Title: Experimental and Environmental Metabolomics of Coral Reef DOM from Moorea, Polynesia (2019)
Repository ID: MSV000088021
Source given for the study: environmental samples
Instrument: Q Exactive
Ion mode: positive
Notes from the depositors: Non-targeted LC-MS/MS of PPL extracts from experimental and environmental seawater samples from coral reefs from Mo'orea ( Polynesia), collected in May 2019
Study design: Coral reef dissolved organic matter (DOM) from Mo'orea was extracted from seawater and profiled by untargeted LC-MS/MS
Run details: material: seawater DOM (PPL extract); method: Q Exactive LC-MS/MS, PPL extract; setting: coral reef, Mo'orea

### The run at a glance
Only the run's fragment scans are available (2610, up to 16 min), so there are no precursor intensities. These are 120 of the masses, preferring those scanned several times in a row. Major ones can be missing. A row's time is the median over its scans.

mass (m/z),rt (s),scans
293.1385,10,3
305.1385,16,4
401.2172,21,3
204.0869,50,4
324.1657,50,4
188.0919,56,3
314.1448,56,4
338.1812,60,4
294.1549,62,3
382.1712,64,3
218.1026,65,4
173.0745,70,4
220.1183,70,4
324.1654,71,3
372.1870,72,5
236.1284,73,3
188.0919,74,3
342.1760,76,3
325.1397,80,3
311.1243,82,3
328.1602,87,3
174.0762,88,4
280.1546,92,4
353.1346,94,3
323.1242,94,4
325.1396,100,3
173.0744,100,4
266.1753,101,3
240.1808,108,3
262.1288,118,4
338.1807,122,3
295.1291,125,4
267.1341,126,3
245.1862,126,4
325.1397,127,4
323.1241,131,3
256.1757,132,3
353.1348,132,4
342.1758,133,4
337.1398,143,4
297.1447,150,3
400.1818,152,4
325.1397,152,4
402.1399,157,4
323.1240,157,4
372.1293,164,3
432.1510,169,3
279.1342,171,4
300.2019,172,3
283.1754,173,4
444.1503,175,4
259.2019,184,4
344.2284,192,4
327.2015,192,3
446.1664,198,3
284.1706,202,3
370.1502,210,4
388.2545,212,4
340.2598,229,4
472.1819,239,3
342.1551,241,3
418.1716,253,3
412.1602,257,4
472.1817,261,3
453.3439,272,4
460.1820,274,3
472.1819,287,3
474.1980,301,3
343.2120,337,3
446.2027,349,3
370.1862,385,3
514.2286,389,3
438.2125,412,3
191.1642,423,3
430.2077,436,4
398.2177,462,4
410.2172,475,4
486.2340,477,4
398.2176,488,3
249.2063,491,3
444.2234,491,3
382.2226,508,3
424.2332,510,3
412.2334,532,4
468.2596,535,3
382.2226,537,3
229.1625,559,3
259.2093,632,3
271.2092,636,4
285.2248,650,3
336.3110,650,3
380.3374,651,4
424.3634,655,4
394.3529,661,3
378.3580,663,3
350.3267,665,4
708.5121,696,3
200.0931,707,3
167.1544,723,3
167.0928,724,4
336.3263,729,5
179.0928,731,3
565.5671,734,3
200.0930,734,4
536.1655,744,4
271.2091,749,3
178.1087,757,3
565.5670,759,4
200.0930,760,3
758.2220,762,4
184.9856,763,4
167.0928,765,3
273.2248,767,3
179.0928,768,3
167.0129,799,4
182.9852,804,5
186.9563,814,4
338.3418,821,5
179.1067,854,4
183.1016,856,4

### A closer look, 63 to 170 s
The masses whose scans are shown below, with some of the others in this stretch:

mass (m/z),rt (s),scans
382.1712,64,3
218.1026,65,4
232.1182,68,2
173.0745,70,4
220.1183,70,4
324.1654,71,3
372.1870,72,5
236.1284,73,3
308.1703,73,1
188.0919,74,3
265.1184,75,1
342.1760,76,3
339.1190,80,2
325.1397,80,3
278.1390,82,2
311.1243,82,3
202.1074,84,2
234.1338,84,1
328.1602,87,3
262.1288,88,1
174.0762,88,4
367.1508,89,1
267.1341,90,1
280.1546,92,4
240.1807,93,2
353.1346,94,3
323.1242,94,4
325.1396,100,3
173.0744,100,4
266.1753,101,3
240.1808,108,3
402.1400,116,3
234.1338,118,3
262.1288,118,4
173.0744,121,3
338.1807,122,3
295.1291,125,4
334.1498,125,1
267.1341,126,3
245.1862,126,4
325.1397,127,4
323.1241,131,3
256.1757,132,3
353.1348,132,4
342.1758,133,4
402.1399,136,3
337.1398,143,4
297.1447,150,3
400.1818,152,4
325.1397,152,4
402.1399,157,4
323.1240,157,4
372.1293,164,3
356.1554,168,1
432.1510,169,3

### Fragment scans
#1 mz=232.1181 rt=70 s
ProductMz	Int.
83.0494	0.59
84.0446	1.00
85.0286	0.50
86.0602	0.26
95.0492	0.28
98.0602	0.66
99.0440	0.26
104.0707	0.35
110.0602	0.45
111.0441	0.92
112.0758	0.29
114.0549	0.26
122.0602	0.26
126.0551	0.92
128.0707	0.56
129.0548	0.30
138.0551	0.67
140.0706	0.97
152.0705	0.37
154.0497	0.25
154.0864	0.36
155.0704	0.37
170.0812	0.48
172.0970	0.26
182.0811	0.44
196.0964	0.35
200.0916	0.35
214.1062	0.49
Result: Ion formula C10H18NO5+; adduct and structure open. Confidence 1.00.
Fragment ions:
  m/z 83.0494 C5H7O+
  m/z 84.0446 C4H6NO+
  m/z 85.0286 C4H5O2+
  m/z 86.0602 C4H8NO+
  m/z 95.0492 C6H7O+
  m/z 98.0602 C5H8NO+
  m/z 99.0440 C5H7O2+
  m/z 104.0707 C4H10NO2+
  m/z 110.0602 C6H8NO+
  m/z 111.0441 C6H7O2+
  m/z 112.0758 C6H10NO+
  m/z 114.0549 C5H8NO2+
  m/z 122.0602 C7H8NO+
  m/z 126.0551 C6H8NO2+
  m/z 128.0707 C6H10NO2+
  m/z 129.0548 C6H9O3+
  m/z 138.0551 C7H8NO2+
  m/z 140.0706 C7H10NO2+
  m/z 152.0705 C8H10NO2+
  m/z 154.0497 C7H8NO3+
  m/z 154.0864 C8H12NO2+
  m/z 155.0704 C8H11O3+
  m/z 170.0812 C8H12NO3+
  m/z 172.0970 C8H14NO3+
  m/z 182.0811 C9H12NO3+
  m/z 196.0964 C10H14NO3+
  m/z 200.0916 C9H14NO4+

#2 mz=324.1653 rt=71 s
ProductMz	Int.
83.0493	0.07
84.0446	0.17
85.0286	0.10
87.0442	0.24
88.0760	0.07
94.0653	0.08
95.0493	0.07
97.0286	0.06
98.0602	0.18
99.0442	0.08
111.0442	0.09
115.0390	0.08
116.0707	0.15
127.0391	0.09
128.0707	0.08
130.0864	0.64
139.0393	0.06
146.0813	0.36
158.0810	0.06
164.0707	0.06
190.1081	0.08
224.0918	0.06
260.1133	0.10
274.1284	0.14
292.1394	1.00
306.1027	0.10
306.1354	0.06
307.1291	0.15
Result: C13H26NO8+; most likely C13H25NO8 as [M+H]+. No structure assigned. Confidence 0.97.
Fragment ions:
  m/z 83.0493 C5H7O+
  m/z 84.0446 C4H6NO+
  m/z 85.0286 C4H5O2+
  m/z 87.0442 C4H7O2+
  m/z 88.0760 C4H10NO+
  m/z 94.0653 C6H8N+
  m/z 95.0493 C6H7O+
  m/z 97.0286 C5H5O2+
  m/z 98.0602 C5H8NO+
  m/z 99.0442 C5H7O2+
  m/z 111.0442 C6H7O2+
  m/z 115.0390 C5H7O3+
  m/z 116.0707 C5H10NO2+
  m/z 127.0391 C6H7O3+
  m/z 128.0707 C6H10NO2+
  m/z 130.0864 C6H12NO2+
  m/z 139.0393 C7H7O3+
  m/z 146.0813 C6H12NO3+
  m/z 158.0810 C7H12NO3+
  m/z 164.0707 C9H10NO2+
  m/z 190.1081 C8H16NO4+
  m/z 224.0918 C11H14NO4+
  m/z 260.1133 C11H18NO6+
  m/z 274.1284 C12H20NO6+
  m/z 292.1394 C12H22NO7+

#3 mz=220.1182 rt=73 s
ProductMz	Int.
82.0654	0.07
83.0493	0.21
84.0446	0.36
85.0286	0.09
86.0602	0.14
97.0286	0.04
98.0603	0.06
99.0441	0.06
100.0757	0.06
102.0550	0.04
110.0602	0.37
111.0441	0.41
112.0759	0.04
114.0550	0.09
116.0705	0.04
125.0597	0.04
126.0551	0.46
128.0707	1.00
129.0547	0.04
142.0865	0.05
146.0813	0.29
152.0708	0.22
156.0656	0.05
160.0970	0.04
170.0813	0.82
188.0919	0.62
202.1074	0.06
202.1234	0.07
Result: C9H18NO5+; most likely C9H17NO5 as [M+H]+. No structure assigned. Confidence 0.99.
Fragment ions:
  m/z 82.0654 C5H8N+
  m/z 83.0493 C5H7O+
  m/z 84.0446 C4H6NO+
  m/z 85.0286 C4H5O2+
  m/z 86.0602 C4H8NO+
  m/z 97.0286 C5H5O2+
  m/z 98.0603 C5H8NO+
  m/z 99.0441 C5H7O2+
  m/z 100.0757 C5H10NO+
  m/z 110.0602 C6H8NO+
  m/z 111.0441 C6H7O2+
  m/z 114.0550 C5H8NO2+
  m/z 116.0705 C5H10NO2+
  m/z 126.0551 C6H8NO2+
  m/z 128.0707 C6H10NO2+
  m/z 142.0865 C7H12NO2+
  m/z 146.0813 C6H12NO3+
  m/z 152.0708 C8H10NO2+
  m/z 156.0656 C7H10NO3+
  m/z 170.0813 C8H12NO3+
  m/z 188.0919 C8H14NO4+
  m/z 202.1074 C9H16NO4+

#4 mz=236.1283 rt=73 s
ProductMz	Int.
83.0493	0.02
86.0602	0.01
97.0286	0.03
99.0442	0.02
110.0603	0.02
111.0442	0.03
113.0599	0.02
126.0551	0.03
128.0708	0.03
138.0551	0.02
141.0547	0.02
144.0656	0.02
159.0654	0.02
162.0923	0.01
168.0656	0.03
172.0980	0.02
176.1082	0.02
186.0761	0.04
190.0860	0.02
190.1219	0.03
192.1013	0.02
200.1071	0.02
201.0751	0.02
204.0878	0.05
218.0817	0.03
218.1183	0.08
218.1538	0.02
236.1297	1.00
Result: Ion formula C13H18NO3+; adduct and structure open. Confidence 0.99.
Fragment ions:
  m/z 83.0493 C5H7O+
  m/z 86.0602 C4H8NO+
  m/z 97.0286 C5H5O2+
  m/z 99.0442 C5H7O2+
  m/z 110.0603 C6H8NO+
  m/z 111.0442 C6H7O2+
  m/z 113.0599 C6H9O2+
  m/z 126.0551 C6H8NO2+
  m/z 128.0708 C6H10NO2+
  m/z 138.0551 C7H8NO2+
  m/z 141.0547 C7H9O3+
  m/z 144.0656 C6H10NO3+
  m/z 162.0923 C10H12NO+
  m/z 168.0656 C8H10NO3+
  m/z 172.0980 C8H14NO3+
  m/z 176.1082 C11H14NO+
  m/z 190.0860 C11H12NO2+
  m/z 190.1219 C12H16NO+
  m/z 192.1013 C11H14NO2+
  m/z 200.1071 C13H14NO+
  m/z 218.1183 C13H16NO2+
  m/z 236.1297 C13H18NO3+ (precursor)

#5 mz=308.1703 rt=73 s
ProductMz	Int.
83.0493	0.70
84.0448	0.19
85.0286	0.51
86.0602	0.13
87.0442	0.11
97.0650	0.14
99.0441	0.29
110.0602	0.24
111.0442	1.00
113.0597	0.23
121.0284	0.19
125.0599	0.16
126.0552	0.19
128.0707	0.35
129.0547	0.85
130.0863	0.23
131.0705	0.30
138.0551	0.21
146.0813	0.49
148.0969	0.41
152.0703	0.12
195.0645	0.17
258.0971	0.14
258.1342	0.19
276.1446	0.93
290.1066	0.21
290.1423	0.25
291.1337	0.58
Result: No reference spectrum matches. Ranked ion formulas (unconfirmed): C13H26NO7+, score 0.63. Assuming C13H26NO7+: fragments: 276.1446 C12H22NO6+, 258.1342 C12H20NO5+, 195.0645 C10H11O4+, 152.0703 C8H10NO2+, 131.0705 C6H11O3+, 129.0547 C6H9O3+, 125.0599 C7H9O2+, 121.0284 C7H5O2+, 113.0597 C6H9O2+, 111.0442 C6H7O2+, 99.0441 C5H7O2+, 97.0650 C6H9O+, 87.0442 C4H7O2+, 85.0286 C4H5O2+, 83.0493 C5H7O+. Losses from the precursor: CH4O to 276.1446.

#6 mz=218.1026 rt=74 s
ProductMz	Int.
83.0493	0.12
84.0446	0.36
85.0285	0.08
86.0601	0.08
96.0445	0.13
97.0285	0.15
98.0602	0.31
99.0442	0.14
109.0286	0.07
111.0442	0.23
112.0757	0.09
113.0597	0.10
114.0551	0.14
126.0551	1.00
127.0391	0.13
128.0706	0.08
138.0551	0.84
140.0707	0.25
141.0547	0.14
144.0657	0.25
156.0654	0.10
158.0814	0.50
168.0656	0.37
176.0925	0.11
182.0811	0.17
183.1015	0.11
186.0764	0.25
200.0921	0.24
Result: Ion formula C9H16NO5+; adduct and structure open. Confidence 1.00.
Fragment ions:
  m/z 83.0493 C5H7O+
  m/z 84.0446 C4H6NO+
  m/z 85.0285 C4H5O2+
  m/z 86.0601 C4H8NO+
  m/z 96.0445 C5H6NO+
  m/z 97.0285 C5H5O2+
  m/z 98.0602 C5H8NO+
  m/z 99.0442 C5H7O2+
  m/z 109.0286 C6H5O2+
  m/z 111.0442 C6H7O2+
  m/z 112.0757 C6H10NO+
  m/z 113.0597 C6H9O2+
  m/z 114.0551 C5H8NO2+
  m/z 126.0551 C6H8NO2+
  m/z 127.0391 C6H7O3+
  m/z 128.0706 C6H10NO2+
  m/z 138.0551 C7H8NO2+
  m/z 140.0707 C7H10NO2+
  m/z 141.0547 C7H9O3+
  m/z 144.0657 C6H10NO3+
  m/z 156.0654 C7H10NO3+
  m/z 158.0814 C7H12NO3+
  m/z 168.0656 C8H10NO3+
  m/z 176.0925 C7H14NO4+
  m/z 182.0811 C9H12NO3+
  m/z 186.0764 C8H12NO4+
  m/z 200.0921 C9H14NO4+

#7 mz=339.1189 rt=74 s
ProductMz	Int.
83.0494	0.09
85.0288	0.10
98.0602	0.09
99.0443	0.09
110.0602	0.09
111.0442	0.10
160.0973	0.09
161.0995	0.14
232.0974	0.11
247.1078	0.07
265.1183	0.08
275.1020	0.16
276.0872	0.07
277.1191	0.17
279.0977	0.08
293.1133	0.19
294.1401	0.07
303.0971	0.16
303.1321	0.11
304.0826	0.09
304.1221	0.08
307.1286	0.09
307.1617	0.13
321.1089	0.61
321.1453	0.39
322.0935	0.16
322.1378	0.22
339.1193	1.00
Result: Ion formula C15H19N2O7+; adduct and structure open. Confidence 0.95.
Fragment ions:
  m/z 83.0494 C5H7O+
  m/z 85.0288 C4H5O2+
  m/z 98.0602 C5H8NO+
  m/z 99.0443 C5H7O2+
  m/z 110.0602 C6H8NO+
  m/z 111.0442 C6H7O2+
  m/z 160.0973 C7H14NO3+
  m/z 232.0974 C13H14NO3+
  m/z 247.1078 C13H15N2O3+
  m/z 265.1183 C13H17N2O4+
  m/z 276.0872 C14H14NO5+
  m/z 277.1191 C14H17N2O4+
  m/z 279.0977 C13H15N2O5+
  m/z 293.1133 C14H17N2O5+
  m/z 303.0971 C15H15N2O5+
  m/z 304.0826 C15H14NO6+
  m/z 321.1089 C15H17N2O6+
  m/z 322.0935 C15H16NO7+
  m/z 339.1193 C15H19N2O7+ (precursor)

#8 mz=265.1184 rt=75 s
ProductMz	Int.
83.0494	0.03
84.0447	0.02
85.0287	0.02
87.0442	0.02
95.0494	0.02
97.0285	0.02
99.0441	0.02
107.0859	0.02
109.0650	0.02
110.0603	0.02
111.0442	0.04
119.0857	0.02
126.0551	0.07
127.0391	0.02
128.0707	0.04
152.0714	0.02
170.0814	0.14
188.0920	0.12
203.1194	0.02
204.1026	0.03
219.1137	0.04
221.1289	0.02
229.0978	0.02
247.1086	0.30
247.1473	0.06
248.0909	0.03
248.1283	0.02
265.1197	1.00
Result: Ion formula C13H17N2O4+; adduct and structure open. Confidence 0.99.
Fragment ions:
  m/z 83.0494 C5H7O+
  m/z 84.0447 C4H6NO+
  m/z 85.0287 C4H5O2+
  m/z 87.0442 C4H7O2+
  m/z 95.0494 C6H7O+
  m/z 97.0285 C5H5O2+
  m/z 99.0441 C5H7O2+
  m/z 107.0859 C8H11+
  m/z 109.0650 C7H9O+
  m/z 110.0603 C6H8NO+
  m/z 111.0442 C6H7O2+
  m/z 119.0857 C9H11+
  m/z 126.0551 C6H8NO2+
  m/z 127.0391 C6H7O3+
  m/z 128.0707 C6H10NO2+
  m/z 152.0714 C8H10NO2+
  m/z 170.0814 C8H12NO3+
  m/z 188.0920 C8H14NO4+
  m/z 204.1026 C12H14NO2+
  m/z 219.1137 C12H15N2O2+
  m/z 221.1289 C12H17N2O2+
  m/z 229.0978 C13H13N2O2+
  m/z 247.1086 C13H15N2O3+
  m/z 265.1197 C13H17N2O4+ (precursor)

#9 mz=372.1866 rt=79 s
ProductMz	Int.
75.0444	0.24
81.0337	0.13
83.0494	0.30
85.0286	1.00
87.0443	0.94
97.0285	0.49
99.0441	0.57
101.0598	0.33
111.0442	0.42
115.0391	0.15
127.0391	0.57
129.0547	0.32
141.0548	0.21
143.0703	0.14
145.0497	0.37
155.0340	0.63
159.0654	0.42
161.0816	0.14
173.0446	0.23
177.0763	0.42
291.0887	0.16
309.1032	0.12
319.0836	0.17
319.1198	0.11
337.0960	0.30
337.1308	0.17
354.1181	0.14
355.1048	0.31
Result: C14H30NO10+; most likely C14H26O10 as [M+NH4]+. No structure assigned. Confidence 0.98.
Fragment ions:
  m/z 75.0444 C3H7O2+
  m/z 81.0337 C5H5O+
  m/z 83.0494 C5H7O+
  m/z 85.0286 C4H5O2+
  m/z 87.0443 C4H7O2+
  m/z 97.0285 C5H5O2+
  m/z 99.0441 C5H7O2+
  m/z 101.0598 C5H9O2+
  m/z 111.0442 C6H7O2+
  m/z 115.0391 C5H7O3+
  m/z 127.0391 C6H7O3+
  m/z 129.0547 C6H9O3+
  m/z 141.0548 C7H9O3+
  m/z 143.0703 C7H11O3+
  m/z 145.0497 C6H9O4+
  m/z 155.0340 C7H7O4+
  m/z 159.0654 C7H11O4+
  m/z 161.0816 C7H13O4+
  m/z 173.0446 C7H9O5+
  m/z 177.0763 C7H13O5+

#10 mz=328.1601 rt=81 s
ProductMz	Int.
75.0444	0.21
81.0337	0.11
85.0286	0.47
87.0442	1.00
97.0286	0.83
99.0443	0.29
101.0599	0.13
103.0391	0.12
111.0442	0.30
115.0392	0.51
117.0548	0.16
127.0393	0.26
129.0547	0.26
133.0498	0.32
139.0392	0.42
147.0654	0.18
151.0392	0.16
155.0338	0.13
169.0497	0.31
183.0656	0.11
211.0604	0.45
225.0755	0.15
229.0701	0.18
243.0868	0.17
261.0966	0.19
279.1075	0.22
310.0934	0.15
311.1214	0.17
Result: C12H26NO9+; most likely C12H22O9 as [M+NH4]+. No structure assigned. Confidence 0.98. Class: Organooxygen compounds.
Fragment ions:
  m/z 75.0444 C3H7O2+
  m/z 81.0337 C5H5O+
  m/z 85.0286 C4H5O2+
  m/z 87.0442 C4H7O2+
  m/z 97.0286 C5H5O2+
  m/z 99.0443 C5H7O2+
  m/z 101.0599 C5H9O2+
  m/z 103.0391 C4H7O3+
  m/z 111.0442 C6H7O2+
  m/z 115.0392 C5H7O3+
  m/z 117.0548 C5H9O3+
  m/z 127.0393 C6H7O3+
  m/z 129.0547 C6H9O3+
  m/z 133.0498 C5H9O4+
  m/z 139.0392 C7H7O3+
  m/z 147.0654 C6H11O4+
  m/z 151.0392 C8H7O3+
  m/z 155.0338 C7H7O4+
  m/z 169.0497 C8H9O4+
  m/z 183.0656 C9H11O4+
  m/z 211.0604 C10H11O5+
  m/z 225.0755 C11H13O5+
  m/z 229.0701 C10H13O6+
  m/z 243.0868 C11H15O6+
  m/z 261.0966 C11H17O7+
  m/z 279.1075 C11H19O8+

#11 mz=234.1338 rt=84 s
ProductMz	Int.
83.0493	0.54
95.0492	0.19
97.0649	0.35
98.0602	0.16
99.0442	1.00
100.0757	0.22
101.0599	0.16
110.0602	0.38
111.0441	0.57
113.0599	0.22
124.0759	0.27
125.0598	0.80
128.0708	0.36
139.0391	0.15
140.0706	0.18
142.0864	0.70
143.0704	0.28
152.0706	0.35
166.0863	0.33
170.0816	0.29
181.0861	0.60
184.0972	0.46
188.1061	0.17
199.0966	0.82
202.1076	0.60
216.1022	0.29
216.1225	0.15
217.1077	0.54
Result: C10H20NO5+; most likely C10H19NO5 as [M+H]+. No structure assigned. Confidence 0.95.
Fragment ions:
  m/z 83.0493 C5H7O+
  m/z 95.0492 C6H7O+
  m/z 97.0649 C6H9O+
  m/z 98.0602 C5H8NO+
  m/z 99.0442 C5H7O2+
  m/z 100.0757 C5H10NO+
  m/z 101.0599 C5H9O2+
  m/z 110.0602 C6H8NO+
  m/z 111.0441 C6H7O2+
  m/z 113.0599 C6H9O2+
  m/z 124.0759 C7H10NO+
  m/z 125.0598 C7H9O2+
  m/z 128.0708 C6H10NO2+
  m/z 139.0391 C7H7O3+
  m/z 140.0706 C7H10NO2+
  m/z 142.0864 C7H12NO2+
  m/z 143.0704 C7H11O3+
  m/z 152.0706 C8H10NO2+
  m/z 166.0863 C9H12NO2+
  m/z 170.0816 C8H12NO3+
  m/z 181.0861 C10H13O3+
  m/z 184.0972 C9H14NO3+
  m/z 199.0966 C10H15O4+
  m/z 202.1076 C9H16NO4+
  m/z 216.1225 C10H18NO4+
  m/z 217.1077 C10H17O5+

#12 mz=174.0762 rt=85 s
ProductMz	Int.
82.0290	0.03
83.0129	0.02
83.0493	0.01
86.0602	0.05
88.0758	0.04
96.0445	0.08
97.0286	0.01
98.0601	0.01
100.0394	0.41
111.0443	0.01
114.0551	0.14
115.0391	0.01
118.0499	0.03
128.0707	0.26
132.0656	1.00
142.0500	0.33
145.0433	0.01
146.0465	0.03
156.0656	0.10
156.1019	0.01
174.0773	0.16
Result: C7H12NO4+; most likely C7H11NO4 as [M+H]+. No structure assigned. Confidence 0.90.
Fragment ions:
  m/z 86.0602 C4H8NO+
  m/z 96.0445 C5H6NO+
  m/z 100.0394 C4H6NO2+
  m/z 114.0551 C5H8NO2+
  m/z 128.0707 C6H10NO2+
  m/z 132.0656 C5H10NO3+
  m/z 142.0500 C6H8NO3+
  m/z 156.0656 C7H10NO3+
  m/z 174.0773 C7H12NO4+ (precursor)

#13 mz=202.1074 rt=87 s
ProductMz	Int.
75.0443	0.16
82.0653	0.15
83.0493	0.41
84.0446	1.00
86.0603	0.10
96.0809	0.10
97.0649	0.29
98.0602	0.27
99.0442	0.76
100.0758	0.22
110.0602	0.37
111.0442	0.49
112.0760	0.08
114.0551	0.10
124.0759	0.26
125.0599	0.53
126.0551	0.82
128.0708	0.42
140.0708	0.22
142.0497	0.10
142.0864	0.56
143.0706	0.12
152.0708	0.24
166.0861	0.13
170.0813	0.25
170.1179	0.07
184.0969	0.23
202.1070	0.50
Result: Ion formula C9H16NO4+; adduct and structure open. May be an in-source fragment. Confidence 1.00.
Fragment ions:
  m/z 75.0443 C3H7O2+
  m/z 82.0653 C5H8N+
  m/z 83.0493 C5H7O+
  m/z 84.0446 C4H6NO+
  m/z 86.0603 C4H8NO+
  m/z 96.0809 C6H10N+
  m/z 97.0649 C6H9O+
  m/z 98.0602 C5H8NO+
  m/z 99.0442 C5H7O2+
  m/z 100.0758 C5H10NO+
  m/z 110.0602 C6H8NO+
  m/z 111.0442 C6H7O2+
  m/z 112.0760 C6H10NO+
  m/z 114.0551 C5H8NO2+
  m/z 124.0759 C7H10NO+
  m/z 125.0599 C7H9O2+
  m/z 126.0551 C6H8NO2+
  m/z 128.0708 C6H10NO2+
  m/z 140.0708 C7H10NO2+
  m/z 142.0497 C6H8NO3+
  m/z 142.0864 C7H12NO2+
  m/z 143.0706 C7H11O3+
  m/z 152.0708 C8H10NO2+
  m/z 166.0861 C9H12NO2+
  m/z 170.0813 C8H12NO3+
  m/z 184.0969 C9H14NO3+
  m/z 202.1070 C9H16NO4+ (precursor)

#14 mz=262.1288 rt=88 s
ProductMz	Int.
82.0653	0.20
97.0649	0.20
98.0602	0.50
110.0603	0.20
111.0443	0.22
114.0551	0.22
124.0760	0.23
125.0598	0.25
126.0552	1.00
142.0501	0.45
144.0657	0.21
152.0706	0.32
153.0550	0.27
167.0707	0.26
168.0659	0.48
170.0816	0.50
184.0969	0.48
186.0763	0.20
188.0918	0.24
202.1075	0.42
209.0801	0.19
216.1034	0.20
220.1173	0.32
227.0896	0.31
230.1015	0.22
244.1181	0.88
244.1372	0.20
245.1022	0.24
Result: Ion formula C11H20NO6+; adduct and structure open. Confidence 0.91.
Fragment ions:
  m/z 82.0653 C5H8N+
  m/z 97.0649 C6H9O+
  m/z 98.0602 C5H8NO+
  m/z 110.0603 C6H8NO+
  m/z 111.0443 C6H7O2+
  m/z 114.0551 C5H8NO2+
  m/z 124.0760 C7H10NO+
  m/z 125.0598 C7H9O2+
  m/z 126.0552 C6H8NO2+
  m/z 142.0501 C6H8NO3+
  m/z 144.0657 C6H10NO3+
  m/z 152.0706 C8H10NO2+
  m/z 153.0550 C8H9O3+
  m/z 167.0707 C9H11O3+
  m/z 168.0659 C8H10NO3+
  m/z 170.0816 C8H12NO3+
  m/z 184.0969 C9H14NO3+
  m/z 186.0763 C8H12NO4+
  m/z 188.0918 C8H14NO4+
  m/z 202.1075 C9H16NO4+
  m/z 220.1173 C9H18NO5+
  m/z 244.1181 C11H18NO5+
  m/z 245.1022 C11H17O6+

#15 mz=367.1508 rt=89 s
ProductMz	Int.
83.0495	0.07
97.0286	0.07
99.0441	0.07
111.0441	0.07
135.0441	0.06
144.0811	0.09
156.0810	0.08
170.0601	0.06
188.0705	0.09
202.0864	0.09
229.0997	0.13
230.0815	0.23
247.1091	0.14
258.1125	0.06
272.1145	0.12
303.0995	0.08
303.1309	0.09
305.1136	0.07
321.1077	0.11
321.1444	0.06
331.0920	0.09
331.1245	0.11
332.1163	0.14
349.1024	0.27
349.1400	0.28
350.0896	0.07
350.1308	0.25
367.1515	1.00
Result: C17H23N2O7+; most likely C17H22N2O7 as [M+H]+. No structure assigned. Confidence 0.94.
Fragment ions:
  m/z 83.0495 C5H7O+
  m/z 97.0286 C5H5O2+
  m/z 99.0441 C5H7O2+
  m/z 111.0441 C6H7O2+
  m/z 135.0441 C8H7O2+
  m/z 144.0811 C10H10N+
  m/z 156.0810 C11H10N+
  m/z 170.0601 C11H8NO+
  m/z 188.0705 C11H10NO2+
  m/z 202.0864 C12H12NO2+
  m/z 230.0815 C13H12NO3+
  m/z 258.1125 C15H16NO3+
  m/z 303.1309 C13H21NO7+•
  m/z 305.1136 C15H17N2O5+
  m/z 321.1077 C15H17N2O6+
  m/z 321.1444 C16H21N2O5+
  m/z 349.1400 C17H21N2O6+
  m/z 367.1515 C17H23N2O7+ (precursor)

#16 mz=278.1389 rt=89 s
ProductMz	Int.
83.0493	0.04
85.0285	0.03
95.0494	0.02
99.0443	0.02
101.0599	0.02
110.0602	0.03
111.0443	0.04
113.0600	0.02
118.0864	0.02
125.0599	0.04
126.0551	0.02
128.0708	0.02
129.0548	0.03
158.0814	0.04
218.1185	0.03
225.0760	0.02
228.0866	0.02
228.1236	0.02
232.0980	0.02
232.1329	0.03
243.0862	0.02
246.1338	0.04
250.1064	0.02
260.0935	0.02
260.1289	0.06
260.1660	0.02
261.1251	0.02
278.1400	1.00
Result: Ion formula C15H20NO4+; adduct and structure open. Confidence 0.99.
Fragment ions:
  m/z 83.0493 C5H7O+
  m/z 85.0285 C4H5O2+
  m/z 95.0494 C6H7O+
  m/z 99.0443 C5H7O2+
  m/z 101.0599 C5H9O2+
  m/z 110.0602 C6H8NO+
  m/z 111.0443 C6H7O2+
  m/z 113.0600 C6H9O2+
  m/z 118.0864 C5H12NO2+
  m/z 125.0599 C7H9O2+
  m/z 126.0551 C6H8NO2+
  m/z 128.0708 C6H10NO2+
  m/z 129.0548 C6H9O3+
  m/z 158.0814 C7H12NO3+
  m/z 218.1185 C13H16NO2+
  m/z 228.1236 C11H18NO4+
  m/z 232.0980 C13H14NO3+
  m/z 232.1329 C14H18NO2+
  m/z 260.1289 C15H18NO3+
  m/z 278.1400 C15H20NO4+ (precursor)

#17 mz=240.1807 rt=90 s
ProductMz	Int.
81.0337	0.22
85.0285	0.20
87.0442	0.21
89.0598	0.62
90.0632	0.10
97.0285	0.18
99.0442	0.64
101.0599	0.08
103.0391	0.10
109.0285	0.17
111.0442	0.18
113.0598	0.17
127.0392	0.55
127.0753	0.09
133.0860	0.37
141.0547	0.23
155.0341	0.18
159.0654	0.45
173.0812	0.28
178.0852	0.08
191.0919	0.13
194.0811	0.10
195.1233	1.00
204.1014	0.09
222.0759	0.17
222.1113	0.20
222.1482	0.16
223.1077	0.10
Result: C10H26NO5+; most likely C10H22O5 as [M+NH4]+. No structure assigned. Confidence 0.91.
Fragment ions:
  m/z 81.0337 C5H5O+
  m/z 85.0285 C4H5O2+
  m/z 87.0442 C4H7O2+
  m/z 89.0598 C4H9O2+
  m/z 97.0285 C5H5O2+
  m/z 99.0442 C5H7O2+
  m/z 101.0599 C5H9O2+
  m/z 103.0391 C4H7O3+
  m/z 111.0442 C6H7O2+
  m/z 113.0598 C6H9O2+
  m/z 127.0753 C7H11O2+
  m/z 195.1233 C8H19O5+

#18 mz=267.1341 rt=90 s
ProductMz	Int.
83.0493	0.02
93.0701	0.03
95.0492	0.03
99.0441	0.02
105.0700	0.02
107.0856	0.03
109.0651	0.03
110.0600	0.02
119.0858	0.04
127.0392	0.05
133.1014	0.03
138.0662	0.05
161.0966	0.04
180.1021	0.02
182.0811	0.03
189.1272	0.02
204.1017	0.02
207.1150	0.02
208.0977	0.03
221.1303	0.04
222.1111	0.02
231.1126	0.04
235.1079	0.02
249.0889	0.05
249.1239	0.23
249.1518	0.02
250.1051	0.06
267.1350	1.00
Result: Tentative composition C13H19N2O4+. Confidence 0.89.
Fragment ions:
  m/z 83.0493 C5H7O+
  m/z 93.0701 C7H9+
  m/z 95.0492 C6H7O+
  m/z 99.0441 C5H7O2+
  m/z 105.0700 C8H9+
  m/z 107.0856 C8H11+
  m/z 109.0651 C7H9O+
  m/z 110.0600 C6H8NO+
  m/z 119.0858 C9H11+
  m/z 127.0392 C6H7O3+
  m/z 133.1014 C10H13+
  m/z 161.0966 C11H13O+
  m/z 180.1021 C10H14NO2+
  m/z 182.0811 C9H12NO3+
  m/z 204.1017 C12H14NO2+
  m/z 208.0977 C11H14NO3+
  m/z 231.1126 C13H15N2O2+
  m/z 235.1079 C12H15N2O3+
  m/z 249.1239 C13H17N2O3+
  m/z 267.1350 C13H19N2O4+ (precursor)

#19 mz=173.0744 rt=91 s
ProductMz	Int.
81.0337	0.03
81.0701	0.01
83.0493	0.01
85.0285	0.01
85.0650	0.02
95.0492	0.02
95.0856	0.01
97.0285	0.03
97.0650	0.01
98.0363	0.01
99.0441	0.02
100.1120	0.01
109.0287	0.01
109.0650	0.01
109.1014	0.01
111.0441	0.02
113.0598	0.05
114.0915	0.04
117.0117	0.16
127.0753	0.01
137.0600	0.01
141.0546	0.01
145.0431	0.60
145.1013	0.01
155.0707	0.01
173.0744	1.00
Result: C7H13N2OS+; most likely C7H12N2OS as [M+H]+. No structure assigned. Confidence 0.94.
Fragment ions:
  m/z 81.0337 C5H5O+
  m/z 95.0492 C6H7O+
  m/z 114.0915 C6H12NO+
  m/z 117.0117 C3H5N2OS+
  m/z 145.0431 C5H9N2OS+
  m/z 173.0744 C7H13N2OS+ (precursor)

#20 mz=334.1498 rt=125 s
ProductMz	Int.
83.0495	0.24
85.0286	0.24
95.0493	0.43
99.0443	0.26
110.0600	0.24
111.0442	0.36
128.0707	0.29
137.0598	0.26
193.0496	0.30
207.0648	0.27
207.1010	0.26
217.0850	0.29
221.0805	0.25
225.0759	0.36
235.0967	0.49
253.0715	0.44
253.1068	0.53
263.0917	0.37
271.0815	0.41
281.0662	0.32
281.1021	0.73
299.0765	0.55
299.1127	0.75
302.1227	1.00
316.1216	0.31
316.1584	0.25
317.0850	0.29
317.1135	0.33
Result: Ion formula C14H24NO8+; adduct and structure open. Confidence 0.91.
Fragment ions:
  m/z 83.0495 C5H7O+
  m/z 85.0286 C4H5O2+
  m/z 95.0493 C6H7O+
  m/z 99.0443 C5H7O2+
  m/z 111.0442 C6H7O2+
  m/z 137.0598 C8H9O2+
  m/z 207.0648 C11H11O4+
  m/z 207.1010 C12H15O3+
  m/z 221.0805 C12H13O4+
  m/z 225.0759 C11H13O5+
  m/z 235.0967 C13H15O4+
  m/z 253.0715 C12H13O6+
  m/z 253.1068 C13H17O5+
  m/z 263.0917 C14H15O5+
  m/z 271.0815 C12H15O7+
  m/z 281.1021 C14H17O6+
  m/z 299.1127 C14H19O7+

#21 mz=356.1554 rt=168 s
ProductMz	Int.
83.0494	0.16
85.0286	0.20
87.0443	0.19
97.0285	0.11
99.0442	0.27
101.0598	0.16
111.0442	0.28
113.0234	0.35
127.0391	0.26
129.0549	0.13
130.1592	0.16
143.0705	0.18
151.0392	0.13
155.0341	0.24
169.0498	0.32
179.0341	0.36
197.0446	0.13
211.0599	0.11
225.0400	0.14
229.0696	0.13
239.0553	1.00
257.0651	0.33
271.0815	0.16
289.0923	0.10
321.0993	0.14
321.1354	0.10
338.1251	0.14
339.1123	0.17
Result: C13H26NO10+; most likely C13H22O10 as [M+NH4]+. No structure assigned. Confidence 0.89.
Fragment ions:
  m/z 83.0494 C5H7O+
  m/z 85.0286 C4H5O2+
  m/z 87.0443 C4H7O2+
  m/z 97.0285 C5H5O2+
  m/z 99.0442 C5H7O2+
  m/z 101.0598 C5H9O2+
  m/z 111.0442 C6H7O2+
  m/z 113.0234 C5H5O3+
  m/z 127.0391 C6H7O3+
  m/z 129.0549 C6H9O3+
  m/z 143.0705 C7H11O3+
  m/z 151.0392 C8H7O3+
  m/z 155.0341 C7H7O4+
  m/z 169.0498 C8H9O4+
  m/z 179.0341 C9H7O4+
  m/z 211.0599 C10H11O5+
  m/z 225.0400 C10H9O6+
  m/z 239.0553 C11H11O6+
  m/z 257.0651 C11H13O7+
  m/z 271.0815 C12H15O7+
  m/z 289.0923 C12H17O8+

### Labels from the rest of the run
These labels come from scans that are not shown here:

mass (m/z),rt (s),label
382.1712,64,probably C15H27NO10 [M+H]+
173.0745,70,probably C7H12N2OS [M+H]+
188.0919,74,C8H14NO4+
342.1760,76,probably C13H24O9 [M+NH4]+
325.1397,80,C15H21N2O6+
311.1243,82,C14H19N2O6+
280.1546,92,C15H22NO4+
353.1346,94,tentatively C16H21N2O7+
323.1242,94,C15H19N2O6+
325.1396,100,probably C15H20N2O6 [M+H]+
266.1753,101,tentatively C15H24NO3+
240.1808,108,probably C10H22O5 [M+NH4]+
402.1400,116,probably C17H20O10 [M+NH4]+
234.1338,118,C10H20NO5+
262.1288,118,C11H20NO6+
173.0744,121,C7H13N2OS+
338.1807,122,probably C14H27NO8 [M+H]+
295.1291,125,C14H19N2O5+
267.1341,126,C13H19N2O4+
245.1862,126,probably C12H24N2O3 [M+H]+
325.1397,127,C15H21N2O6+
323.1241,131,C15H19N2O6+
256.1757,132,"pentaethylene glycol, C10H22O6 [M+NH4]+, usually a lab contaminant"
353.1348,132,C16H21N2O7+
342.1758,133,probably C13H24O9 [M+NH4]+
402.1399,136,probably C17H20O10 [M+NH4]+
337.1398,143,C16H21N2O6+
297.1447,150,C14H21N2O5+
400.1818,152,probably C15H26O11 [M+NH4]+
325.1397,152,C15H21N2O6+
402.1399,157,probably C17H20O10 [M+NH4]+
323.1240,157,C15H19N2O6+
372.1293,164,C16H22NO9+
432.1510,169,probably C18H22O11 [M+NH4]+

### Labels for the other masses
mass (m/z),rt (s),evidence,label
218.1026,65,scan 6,C9H16NO5+
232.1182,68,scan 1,C10H18NO5+
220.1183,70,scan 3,probably C9H17NO5 [M+H]+
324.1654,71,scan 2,probably C13H25NO8 [M+H]+
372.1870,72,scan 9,probably C14H26O10 [M+NH4]+
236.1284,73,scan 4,C13H18NO3+
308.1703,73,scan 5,unknown
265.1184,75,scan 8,C13H17N2O4+
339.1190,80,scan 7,C15H19N2O7+
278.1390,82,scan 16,C15H20NO4+
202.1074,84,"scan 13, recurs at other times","C9H16NO4+ (perhaps background, or a peak's tail)"
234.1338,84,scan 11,probably C10H19NO5 [M+H]+
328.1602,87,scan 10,probably C12H22O9 [M+NH4]+
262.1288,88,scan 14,C11H20NO6+
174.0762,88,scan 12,probably C7H11NO4 [M+H]+
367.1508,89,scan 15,probably C17H22N2O7 [M+H]+
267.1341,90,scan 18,tentatively C13H19N2O4+
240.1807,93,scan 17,probably C10H22O5 [M+NH4]+
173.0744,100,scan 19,probably C7H12N2OS [M+H]+
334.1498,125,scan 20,C14H24NO8+
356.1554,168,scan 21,probably C13H22O10 [M+NH4]+